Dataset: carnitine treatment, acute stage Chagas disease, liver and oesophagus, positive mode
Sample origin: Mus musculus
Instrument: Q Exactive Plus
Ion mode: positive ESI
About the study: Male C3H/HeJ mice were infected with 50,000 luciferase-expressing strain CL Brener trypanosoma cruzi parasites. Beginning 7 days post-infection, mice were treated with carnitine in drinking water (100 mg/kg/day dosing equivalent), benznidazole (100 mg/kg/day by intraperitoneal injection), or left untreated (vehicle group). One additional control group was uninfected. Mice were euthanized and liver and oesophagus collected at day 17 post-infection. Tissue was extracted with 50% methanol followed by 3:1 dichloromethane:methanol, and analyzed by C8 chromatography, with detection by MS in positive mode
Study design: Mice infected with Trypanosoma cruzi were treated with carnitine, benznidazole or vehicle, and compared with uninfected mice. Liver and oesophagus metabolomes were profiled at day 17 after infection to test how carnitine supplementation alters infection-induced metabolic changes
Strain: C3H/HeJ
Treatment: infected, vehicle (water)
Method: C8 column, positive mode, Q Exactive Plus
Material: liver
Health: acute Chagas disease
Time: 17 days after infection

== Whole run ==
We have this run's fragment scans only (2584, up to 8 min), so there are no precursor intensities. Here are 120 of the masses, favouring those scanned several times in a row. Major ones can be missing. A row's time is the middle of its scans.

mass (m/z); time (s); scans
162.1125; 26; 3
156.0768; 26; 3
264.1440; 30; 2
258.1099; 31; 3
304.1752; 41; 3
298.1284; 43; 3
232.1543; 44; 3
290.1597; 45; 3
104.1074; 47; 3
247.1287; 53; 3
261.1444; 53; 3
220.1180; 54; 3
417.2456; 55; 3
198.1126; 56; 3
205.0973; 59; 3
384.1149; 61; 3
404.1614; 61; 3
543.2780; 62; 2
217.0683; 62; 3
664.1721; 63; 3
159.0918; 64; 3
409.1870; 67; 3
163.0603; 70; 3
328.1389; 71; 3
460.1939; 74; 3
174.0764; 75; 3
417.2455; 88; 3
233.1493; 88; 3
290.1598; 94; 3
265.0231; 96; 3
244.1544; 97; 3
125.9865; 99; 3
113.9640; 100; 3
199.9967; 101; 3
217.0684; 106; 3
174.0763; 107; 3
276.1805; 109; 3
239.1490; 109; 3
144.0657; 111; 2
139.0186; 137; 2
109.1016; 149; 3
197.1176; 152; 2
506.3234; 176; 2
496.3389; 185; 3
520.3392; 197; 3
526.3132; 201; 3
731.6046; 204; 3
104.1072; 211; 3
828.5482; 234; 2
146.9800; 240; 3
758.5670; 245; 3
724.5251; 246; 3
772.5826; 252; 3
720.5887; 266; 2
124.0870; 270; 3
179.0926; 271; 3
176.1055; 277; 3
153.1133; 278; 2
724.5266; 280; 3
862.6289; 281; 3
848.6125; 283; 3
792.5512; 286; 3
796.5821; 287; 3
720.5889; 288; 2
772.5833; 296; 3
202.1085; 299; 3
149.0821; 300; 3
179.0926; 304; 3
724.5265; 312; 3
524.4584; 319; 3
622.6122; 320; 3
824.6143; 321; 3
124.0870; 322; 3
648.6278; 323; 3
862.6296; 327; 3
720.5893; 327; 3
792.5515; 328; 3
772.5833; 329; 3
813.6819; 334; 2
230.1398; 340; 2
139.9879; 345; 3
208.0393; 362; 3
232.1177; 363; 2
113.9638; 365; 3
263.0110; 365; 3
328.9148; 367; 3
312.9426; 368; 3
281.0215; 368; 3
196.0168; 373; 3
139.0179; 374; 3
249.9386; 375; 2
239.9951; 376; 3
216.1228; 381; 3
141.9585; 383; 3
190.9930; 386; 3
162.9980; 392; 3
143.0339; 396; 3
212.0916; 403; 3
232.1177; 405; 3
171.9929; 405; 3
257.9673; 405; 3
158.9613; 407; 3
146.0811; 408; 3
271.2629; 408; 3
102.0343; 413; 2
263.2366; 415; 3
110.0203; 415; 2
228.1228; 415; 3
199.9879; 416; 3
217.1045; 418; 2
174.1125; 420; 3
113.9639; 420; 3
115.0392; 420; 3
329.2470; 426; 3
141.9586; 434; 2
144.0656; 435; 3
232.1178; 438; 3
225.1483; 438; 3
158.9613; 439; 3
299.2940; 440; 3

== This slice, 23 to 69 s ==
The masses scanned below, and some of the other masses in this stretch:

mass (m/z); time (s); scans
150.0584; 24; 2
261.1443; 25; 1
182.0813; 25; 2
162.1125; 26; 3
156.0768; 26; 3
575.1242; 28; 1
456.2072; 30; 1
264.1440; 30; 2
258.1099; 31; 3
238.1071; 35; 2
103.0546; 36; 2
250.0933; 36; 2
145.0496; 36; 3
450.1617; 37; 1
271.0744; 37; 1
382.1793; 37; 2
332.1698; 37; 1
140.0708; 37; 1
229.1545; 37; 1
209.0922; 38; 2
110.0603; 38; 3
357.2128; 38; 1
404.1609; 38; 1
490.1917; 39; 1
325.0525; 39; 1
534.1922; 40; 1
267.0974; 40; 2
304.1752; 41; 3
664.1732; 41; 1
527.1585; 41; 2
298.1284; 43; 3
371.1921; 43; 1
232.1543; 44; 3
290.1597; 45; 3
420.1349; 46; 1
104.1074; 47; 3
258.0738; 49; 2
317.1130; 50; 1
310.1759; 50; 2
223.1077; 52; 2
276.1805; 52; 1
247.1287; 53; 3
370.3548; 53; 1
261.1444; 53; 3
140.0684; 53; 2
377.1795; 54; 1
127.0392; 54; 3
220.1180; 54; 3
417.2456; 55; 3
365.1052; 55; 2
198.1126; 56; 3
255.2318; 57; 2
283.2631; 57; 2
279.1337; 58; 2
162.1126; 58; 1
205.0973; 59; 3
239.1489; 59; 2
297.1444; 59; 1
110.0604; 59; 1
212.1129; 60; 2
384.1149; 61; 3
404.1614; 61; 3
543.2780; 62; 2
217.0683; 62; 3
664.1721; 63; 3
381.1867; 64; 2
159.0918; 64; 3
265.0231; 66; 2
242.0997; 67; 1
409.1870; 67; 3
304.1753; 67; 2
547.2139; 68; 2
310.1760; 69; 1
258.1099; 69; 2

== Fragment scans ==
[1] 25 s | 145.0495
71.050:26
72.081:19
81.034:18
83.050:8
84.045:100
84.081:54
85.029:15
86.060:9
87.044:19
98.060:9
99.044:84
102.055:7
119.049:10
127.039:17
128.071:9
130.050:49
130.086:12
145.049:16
Neutral losses: H2O to 127.039, CH2O2 to 99.044, CH2O2 + H2O to 81.034, C2H2O3 to 71.050. Small ions: 99.044 C5H7O2+, 87.044 C4H7O2+, 84.045 C4H6NO+, 81.034 C5H5O+, 71.050 C4H7O+.

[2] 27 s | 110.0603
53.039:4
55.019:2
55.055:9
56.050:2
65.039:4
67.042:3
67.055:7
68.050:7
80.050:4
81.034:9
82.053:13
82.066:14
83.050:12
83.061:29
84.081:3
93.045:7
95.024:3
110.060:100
Neutral losses: HCN to 83.050, CO to 82.066, C2H2O to 68.050, HNCO to 67.055. Ion formula probably C6H8NO+.

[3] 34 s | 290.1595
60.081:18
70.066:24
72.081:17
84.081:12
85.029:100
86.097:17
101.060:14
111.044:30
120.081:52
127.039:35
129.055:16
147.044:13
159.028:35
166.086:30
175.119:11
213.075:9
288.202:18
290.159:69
Fragments: 127.039 C6H7O3+, 120.081 C8H10N+, 85.029 C4H5O2+. Tentatively the lipid CAR 6:1;O2 (C13H23NO6, [M+H]+).

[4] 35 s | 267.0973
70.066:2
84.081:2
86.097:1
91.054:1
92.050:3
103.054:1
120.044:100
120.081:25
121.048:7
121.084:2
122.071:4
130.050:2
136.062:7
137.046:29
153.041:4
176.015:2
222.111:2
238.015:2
[M+H]+ of C12H14N2O5, probably Aminobenzoyl-glutamate, Nc1ccc(C(=O)NC(CCC(=O)O)C(=O)O)cc1. Class: Carboxylic acids and derivatives.
Candidates for C12H14N2O5 [M+H]+, with the chance of each:
  70% Aminobenzoyl-glutamate, Nc1ccc(C(=O)NC(CCC(=O)O)C(=O)O)cc1
  30% other

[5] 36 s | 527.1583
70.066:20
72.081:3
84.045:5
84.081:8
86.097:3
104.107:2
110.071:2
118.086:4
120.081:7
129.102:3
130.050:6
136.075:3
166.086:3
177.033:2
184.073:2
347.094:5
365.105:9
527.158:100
Neutral losses: C6H10O5 to 365.105. Small ions: 130.050 C5H8NO3+, 120.081 C8H10N+, 84.081 C5H10N+, 84.045 C4H6NO+, 70.066 C4H8N+.

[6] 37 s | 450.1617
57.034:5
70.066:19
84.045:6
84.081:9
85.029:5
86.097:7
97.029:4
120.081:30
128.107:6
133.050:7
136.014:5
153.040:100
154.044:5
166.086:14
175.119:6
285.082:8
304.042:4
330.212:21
Small ions: 120.081 C8H10N+, 86.097 C5H12N+, 84.081 C5H10N+, 84.045 C4H6NO+, 70.066 C4H8N+.

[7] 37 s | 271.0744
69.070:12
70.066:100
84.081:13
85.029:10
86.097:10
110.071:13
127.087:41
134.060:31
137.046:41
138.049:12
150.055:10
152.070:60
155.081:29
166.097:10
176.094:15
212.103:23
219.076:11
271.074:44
Small ions: 86.097 C5H12N+, 85.029 C4H5O2+, 84.081 C5H10N+, 70.066 C4H8N+, 69.070 C5H9+.

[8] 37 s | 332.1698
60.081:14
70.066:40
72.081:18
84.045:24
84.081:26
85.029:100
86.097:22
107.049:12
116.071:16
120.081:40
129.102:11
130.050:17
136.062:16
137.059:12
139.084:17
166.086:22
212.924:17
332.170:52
Tentatively the lipid CAR 8:2;O3 (C15H25NO7, [M+H]+).

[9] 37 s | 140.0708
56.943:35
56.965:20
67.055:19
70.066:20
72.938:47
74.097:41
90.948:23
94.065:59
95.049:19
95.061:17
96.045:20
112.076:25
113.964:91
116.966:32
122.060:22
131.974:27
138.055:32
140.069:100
Neutral losses: H2O to 122.060, CO to 112.076, CH3NO to 95.049, CH2O2 to 94.065. Small ions: 96.045 C5H6NO+, 95.049 C6H7O+, 94.065 C6H8N+, 74.097 C4H12N+, 70.066 C4H8N+.

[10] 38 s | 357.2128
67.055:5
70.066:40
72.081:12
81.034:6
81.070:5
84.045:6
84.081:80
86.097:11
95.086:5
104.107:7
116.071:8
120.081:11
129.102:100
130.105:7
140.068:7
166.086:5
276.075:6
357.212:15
Fragments: 129.102 C6H13N2O+, 84.081 C5H10N+. Ion C16H29N4O5+, likely [M+H]+ of C16H28N4O5; structure open.
Candidates for C16H28N4O5 [M+H]+, with the chance of each:
  18% CC(=O)NC(C)C(=O)NC(CCCCN)C(=O)N1CCCC1C(=O)O (in silico)
  82% other

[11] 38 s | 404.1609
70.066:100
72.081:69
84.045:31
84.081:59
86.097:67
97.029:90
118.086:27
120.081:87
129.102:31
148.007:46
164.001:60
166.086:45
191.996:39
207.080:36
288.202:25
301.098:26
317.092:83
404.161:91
Small ions: 120.081 C8H10N+, 86.097 C5H12N+, 84.081 C5H10N+, 72.081 C4H10N+, 70.066 C4H8N+.

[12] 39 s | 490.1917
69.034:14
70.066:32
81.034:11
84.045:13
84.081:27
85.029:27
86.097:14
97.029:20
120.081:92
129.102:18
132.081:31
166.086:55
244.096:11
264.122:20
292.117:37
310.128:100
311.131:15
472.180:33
Peaks explained: 310.128 C15H20NO6+, 292.117 C15H18NO5+, 166.086 C9H12NO2+, 120.081 C8H10N+. Composition C21H32NO12+; not identified further. Class: Carboxylic acids and derivatives.

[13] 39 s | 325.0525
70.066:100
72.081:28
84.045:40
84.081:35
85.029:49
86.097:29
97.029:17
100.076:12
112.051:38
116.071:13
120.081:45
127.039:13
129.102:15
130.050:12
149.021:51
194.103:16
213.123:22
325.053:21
Neutral losses: C6H8O6 to 149.021. Small ions: 120.081 C8H10N+, 85.029 C4H5O2+, 84.081 C5H10N+, 84.045 C4H6NO+, 70.066 C4H8N+. Ranked ion formulas (unconfirmed): C10H17N2O6S2+ 0.17.

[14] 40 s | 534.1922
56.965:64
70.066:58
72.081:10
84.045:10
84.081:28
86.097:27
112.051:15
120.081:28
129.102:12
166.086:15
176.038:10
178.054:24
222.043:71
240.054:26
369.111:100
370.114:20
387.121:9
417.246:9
Small ions: 120.081 C8H10N+, 112.051 C4H6N3O+, 86.097 C5H12N+, 84.081 C5H10N+, 70.066 C4H8N+.

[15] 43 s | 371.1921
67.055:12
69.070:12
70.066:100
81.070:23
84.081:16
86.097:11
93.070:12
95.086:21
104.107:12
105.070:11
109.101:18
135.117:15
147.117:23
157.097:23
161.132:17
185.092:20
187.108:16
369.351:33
Small ions: 147.117 C11H15+, 109.101 C8H13+, 95.086 C7H11+, 81.070 C6H9+, 70.066 C4H8N+.

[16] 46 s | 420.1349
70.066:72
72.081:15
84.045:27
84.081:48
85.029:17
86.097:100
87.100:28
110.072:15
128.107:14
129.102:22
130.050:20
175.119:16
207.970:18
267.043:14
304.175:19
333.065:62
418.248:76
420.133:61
Small ions: 130.050 C5H8NO3+, 86.097 C5H12N+, 84.081 C5H10N+, 84.045 C4H6NO+, 70.066 C4H8N+.

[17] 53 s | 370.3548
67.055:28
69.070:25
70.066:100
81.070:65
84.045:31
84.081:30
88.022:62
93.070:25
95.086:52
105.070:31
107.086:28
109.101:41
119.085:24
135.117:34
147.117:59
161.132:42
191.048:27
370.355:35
Small ions: 161.132 C12H17+, 147.117 C11H15+, 95.086 C7H11+, 81.070 C6H9+, 70.066 C4H8N+.

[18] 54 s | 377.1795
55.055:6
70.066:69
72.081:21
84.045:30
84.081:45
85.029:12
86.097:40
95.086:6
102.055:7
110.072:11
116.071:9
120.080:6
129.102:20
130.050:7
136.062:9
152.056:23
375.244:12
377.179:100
Ion formula probably C16H26N4NaO5+. Another ion of the same compound would help confirm this.

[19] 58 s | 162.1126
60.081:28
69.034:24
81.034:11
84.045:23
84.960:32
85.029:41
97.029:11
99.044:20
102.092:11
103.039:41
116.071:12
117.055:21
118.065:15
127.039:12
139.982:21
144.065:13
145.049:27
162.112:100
Neutral losses: C2H7N to 117.055, C2H6O to 116.071, C3H9N to 103.039, C2H4O2 to 102.092. Small ions: 117.055 C5H9O3+, 116.071 C5H10NO2+, 103.039 C4H7O3+, 60.081 C3H10N+.

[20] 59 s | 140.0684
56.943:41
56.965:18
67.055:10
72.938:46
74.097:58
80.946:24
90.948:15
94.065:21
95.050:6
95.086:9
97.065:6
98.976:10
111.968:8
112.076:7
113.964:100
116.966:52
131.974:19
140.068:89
Likely inorganic or metal-containing ion. A better scan would help confirm this.

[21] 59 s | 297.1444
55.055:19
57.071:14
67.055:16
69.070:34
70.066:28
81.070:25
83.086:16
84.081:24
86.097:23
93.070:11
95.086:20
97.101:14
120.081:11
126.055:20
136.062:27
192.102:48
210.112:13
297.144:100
Ion formula probably C14H21N2O5+. A better scan would help confirm this.

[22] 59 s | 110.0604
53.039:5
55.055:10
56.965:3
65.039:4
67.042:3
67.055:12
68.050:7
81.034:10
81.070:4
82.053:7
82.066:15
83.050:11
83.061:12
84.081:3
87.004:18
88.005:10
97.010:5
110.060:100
Neutral losses: HCN to 83.050, CO to 82.066, C2H2O to 68.050, HNCO to 67.055. Composition C6H8NO+; not identified further. A better scan would help confirm this.

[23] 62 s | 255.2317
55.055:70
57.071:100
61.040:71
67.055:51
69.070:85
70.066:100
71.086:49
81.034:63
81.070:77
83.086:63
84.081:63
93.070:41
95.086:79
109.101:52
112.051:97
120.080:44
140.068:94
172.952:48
Small ions: 95.086 C7H11+, 81.070 C6H9+, 69.070 C5H9+, 57.071 C4H9+, 55.055 C4H7+.

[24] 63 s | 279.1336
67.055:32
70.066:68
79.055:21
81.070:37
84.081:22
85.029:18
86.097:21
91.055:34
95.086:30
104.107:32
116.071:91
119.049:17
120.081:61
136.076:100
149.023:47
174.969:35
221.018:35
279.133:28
Fragment formulas: 149.023 C8H5O3+, 136.076 C8H10NO+, 120.081 C8H10N+, 116.071 C5H10NO2+, 81.070 C6H9+, 70.066 C4H8N+. [M+H]+ of C14H18N2O4; a weak lead is tyrosyl-proline, NC(Cc1ccc(O)cc1)C(=O)N1CCCC1C(=O)O or something close to it. Class: Carboxylic acids and derivatives.
Candidates for C14H18N2O4 [M+H]+, with the chance of each:
  43% tyrosyl-proline, NC(Cc1ccc(O)cc1)C(=O)N1CCCC1C(=O)O
  57% other

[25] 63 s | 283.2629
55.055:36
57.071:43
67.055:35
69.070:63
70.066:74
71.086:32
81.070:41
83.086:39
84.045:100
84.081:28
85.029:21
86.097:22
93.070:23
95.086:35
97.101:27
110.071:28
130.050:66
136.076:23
Small ions: 83.086 C6H11+, 81.070 C6H9+, 70.066 C4H8N+, 69.070 C5H9+, 57.071 C4H9+.

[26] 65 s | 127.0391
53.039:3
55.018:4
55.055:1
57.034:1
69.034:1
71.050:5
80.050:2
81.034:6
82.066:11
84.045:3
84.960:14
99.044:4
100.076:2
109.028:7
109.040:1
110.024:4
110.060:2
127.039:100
Neutral losses: H2O to 109.028, CO to 99.044, CH2O2 to 81.034, C2H2O3 to 53.039. Ion formula probably C6H7O3+.

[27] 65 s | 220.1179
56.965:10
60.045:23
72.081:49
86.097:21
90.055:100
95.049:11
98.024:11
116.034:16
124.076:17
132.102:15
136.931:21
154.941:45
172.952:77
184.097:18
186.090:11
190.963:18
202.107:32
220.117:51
Neutral losses: H2O to 202.107, 2 H2O to 184.097. Tentatively pantothenic acid, CC(C)(CO)C(O)C(=O)NCCC(=O)O (C9H17NO5, [M+H]+).
Candidates for C9H17NO5 [M+H]+, with the chance of each:
  65% pantothenic acid, CC(C)(CO)C(O)C(=O)NCCC(=O)O
  5% 3-[(3,5-dihydroxy-3-methylpentanoyl)amino]propanoic acid, CC(O)(CCO)CC(=O)NCCC(=O)O
  4% 3-[(2,4-dihydroxy-4-methylpentanoyl)amino]propanoic acid, CC(C)(O)CC(O)C(=O)NCCC(=O)O
  26% other

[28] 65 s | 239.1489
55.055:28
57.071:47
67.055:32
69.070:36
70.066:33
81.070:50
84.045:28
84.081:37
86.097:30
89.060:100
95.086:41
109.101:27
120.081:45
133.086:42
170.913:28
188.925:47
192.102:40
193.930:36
Small ions: 120.081 C8H10N+, 89.060 C4H9O2+, 84.081 C5H10N+, 69.070 C5H9+, 57.071 C4H9+.

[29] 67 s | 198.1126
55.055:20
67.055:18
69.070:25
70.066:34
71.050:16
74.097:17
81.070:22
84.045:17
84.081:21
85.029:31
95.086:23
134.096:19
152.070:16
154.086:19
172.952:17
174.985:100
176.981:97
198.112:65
Neutral losses: C2H6O to 152.070, CH2O2 + H2O to 134.096, C5H7NO3 to 69.070. Composition C10H16NO3+; not identified further.
Candidates for C10H12O3 [M+NH4]+, with the chance of each:
  11% Coniferyl alcohol, COc1cc(C=CCO)ccc1O
  89% other

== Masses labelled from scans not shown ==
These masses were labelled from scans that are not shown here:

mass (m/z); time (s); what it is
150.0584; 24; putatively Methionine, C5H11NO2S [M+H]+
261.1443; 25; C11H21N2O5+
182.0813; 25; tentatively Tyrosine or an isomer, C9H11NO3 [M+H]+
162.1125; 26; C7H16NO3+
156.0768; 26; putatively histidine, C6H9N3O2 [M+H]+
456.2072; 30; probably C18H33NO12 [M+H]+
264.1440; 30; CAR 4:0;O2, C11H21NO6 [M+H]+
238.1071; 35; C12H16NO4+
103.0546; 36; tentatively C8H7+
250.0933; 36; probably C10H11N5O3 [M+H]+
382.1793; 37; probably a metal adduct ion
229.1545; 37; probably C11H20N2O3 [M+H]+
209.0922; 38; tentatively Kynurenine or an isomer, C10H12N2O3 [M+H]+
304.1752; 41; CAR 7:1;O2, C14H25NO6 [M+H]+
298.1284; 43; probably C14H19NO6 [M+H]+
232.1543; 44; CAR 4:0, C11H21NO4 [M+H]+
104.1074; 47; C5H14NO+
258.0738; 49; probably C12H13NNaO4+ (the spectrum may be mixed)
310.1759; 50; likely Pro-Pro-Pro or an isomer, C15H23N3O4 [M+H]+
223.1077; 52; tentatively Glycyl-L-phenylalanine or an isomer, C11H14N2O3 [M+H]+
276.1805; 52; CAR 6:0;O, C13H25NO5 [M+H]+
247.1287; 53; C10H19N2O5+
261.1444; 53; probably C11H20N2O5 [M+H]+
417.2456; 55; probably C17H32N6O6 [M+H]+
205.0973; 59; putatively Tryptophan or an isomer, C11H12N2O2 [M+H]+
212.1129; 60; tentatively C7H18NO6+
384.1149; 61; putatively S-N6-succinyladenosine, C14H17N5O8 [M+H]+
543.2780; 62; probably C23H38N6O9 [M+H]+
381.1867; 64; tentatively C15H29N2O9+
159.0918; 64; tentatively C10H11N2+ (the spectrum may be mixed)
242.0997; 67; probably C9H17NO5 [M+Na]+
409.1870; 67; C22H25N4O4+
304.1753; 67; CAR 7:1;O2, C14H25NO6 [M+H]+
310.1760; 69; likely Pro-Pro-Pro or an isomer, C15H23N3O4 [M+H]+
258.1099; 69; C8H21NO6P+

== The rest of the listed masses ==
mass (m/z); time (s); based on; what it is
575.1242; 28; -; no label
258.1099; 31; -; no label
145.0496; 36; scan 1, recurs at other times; no label (perhaps background, or a peak's tail)
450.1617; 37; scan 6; no label
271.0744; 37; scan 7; no label
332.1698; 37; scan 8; tentatively CAR 8:2;O3, C15H25NO7 [M+H]+
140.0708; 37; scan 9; no label
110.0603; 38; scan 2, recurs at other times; tentatively C6H8NO+ (perhaps background, or a peak's tail)
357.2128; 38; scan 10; probably C16H28N4O5 [M+H]+
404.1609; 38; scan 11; no label
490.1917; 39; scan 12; C21H32NO12+
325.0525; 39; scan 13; no label
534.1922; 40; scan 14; no label
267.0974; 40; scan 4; likely Aminobenzoyl-glutamate, C12H14N2O5 [M+H]+
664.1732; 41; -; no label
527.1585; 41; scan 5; no label
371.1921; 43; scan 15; no label
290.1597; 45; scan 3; tentatively CAR 6:1;O2, C13H23NO6 [M+H]+
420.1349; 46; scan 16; no label
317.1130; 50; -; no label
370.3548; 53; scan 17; no label
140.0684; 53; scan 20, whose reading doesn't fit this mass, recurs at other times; no label (perhaps background, or a peak's tail)
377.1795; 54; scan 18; tentatively C16H26N4NaO5+
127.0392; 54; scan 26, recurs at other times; tentatively C6H7O3+ (perhaps background, or a peak's tail)
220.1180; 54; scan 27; tentatively pantothenic acid, C9H17NO5 [M+H]+
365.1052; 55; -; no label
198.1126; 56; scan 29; C10H16NO3+
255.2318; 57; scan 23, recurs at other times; no label (perhaps background, or a peak's tail)
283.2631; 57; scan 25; no label
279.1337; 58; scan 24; tentatively tyrosyl-proline or an isomer, C14H18N2O4 [M+H]+
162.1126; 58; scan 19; no label
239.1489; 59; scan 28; no label
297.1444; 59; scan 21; tentatively C14H21N2O5+
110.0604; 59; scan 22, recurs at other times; probably C6H8NO+ (perhaps background, or a peak's tail)
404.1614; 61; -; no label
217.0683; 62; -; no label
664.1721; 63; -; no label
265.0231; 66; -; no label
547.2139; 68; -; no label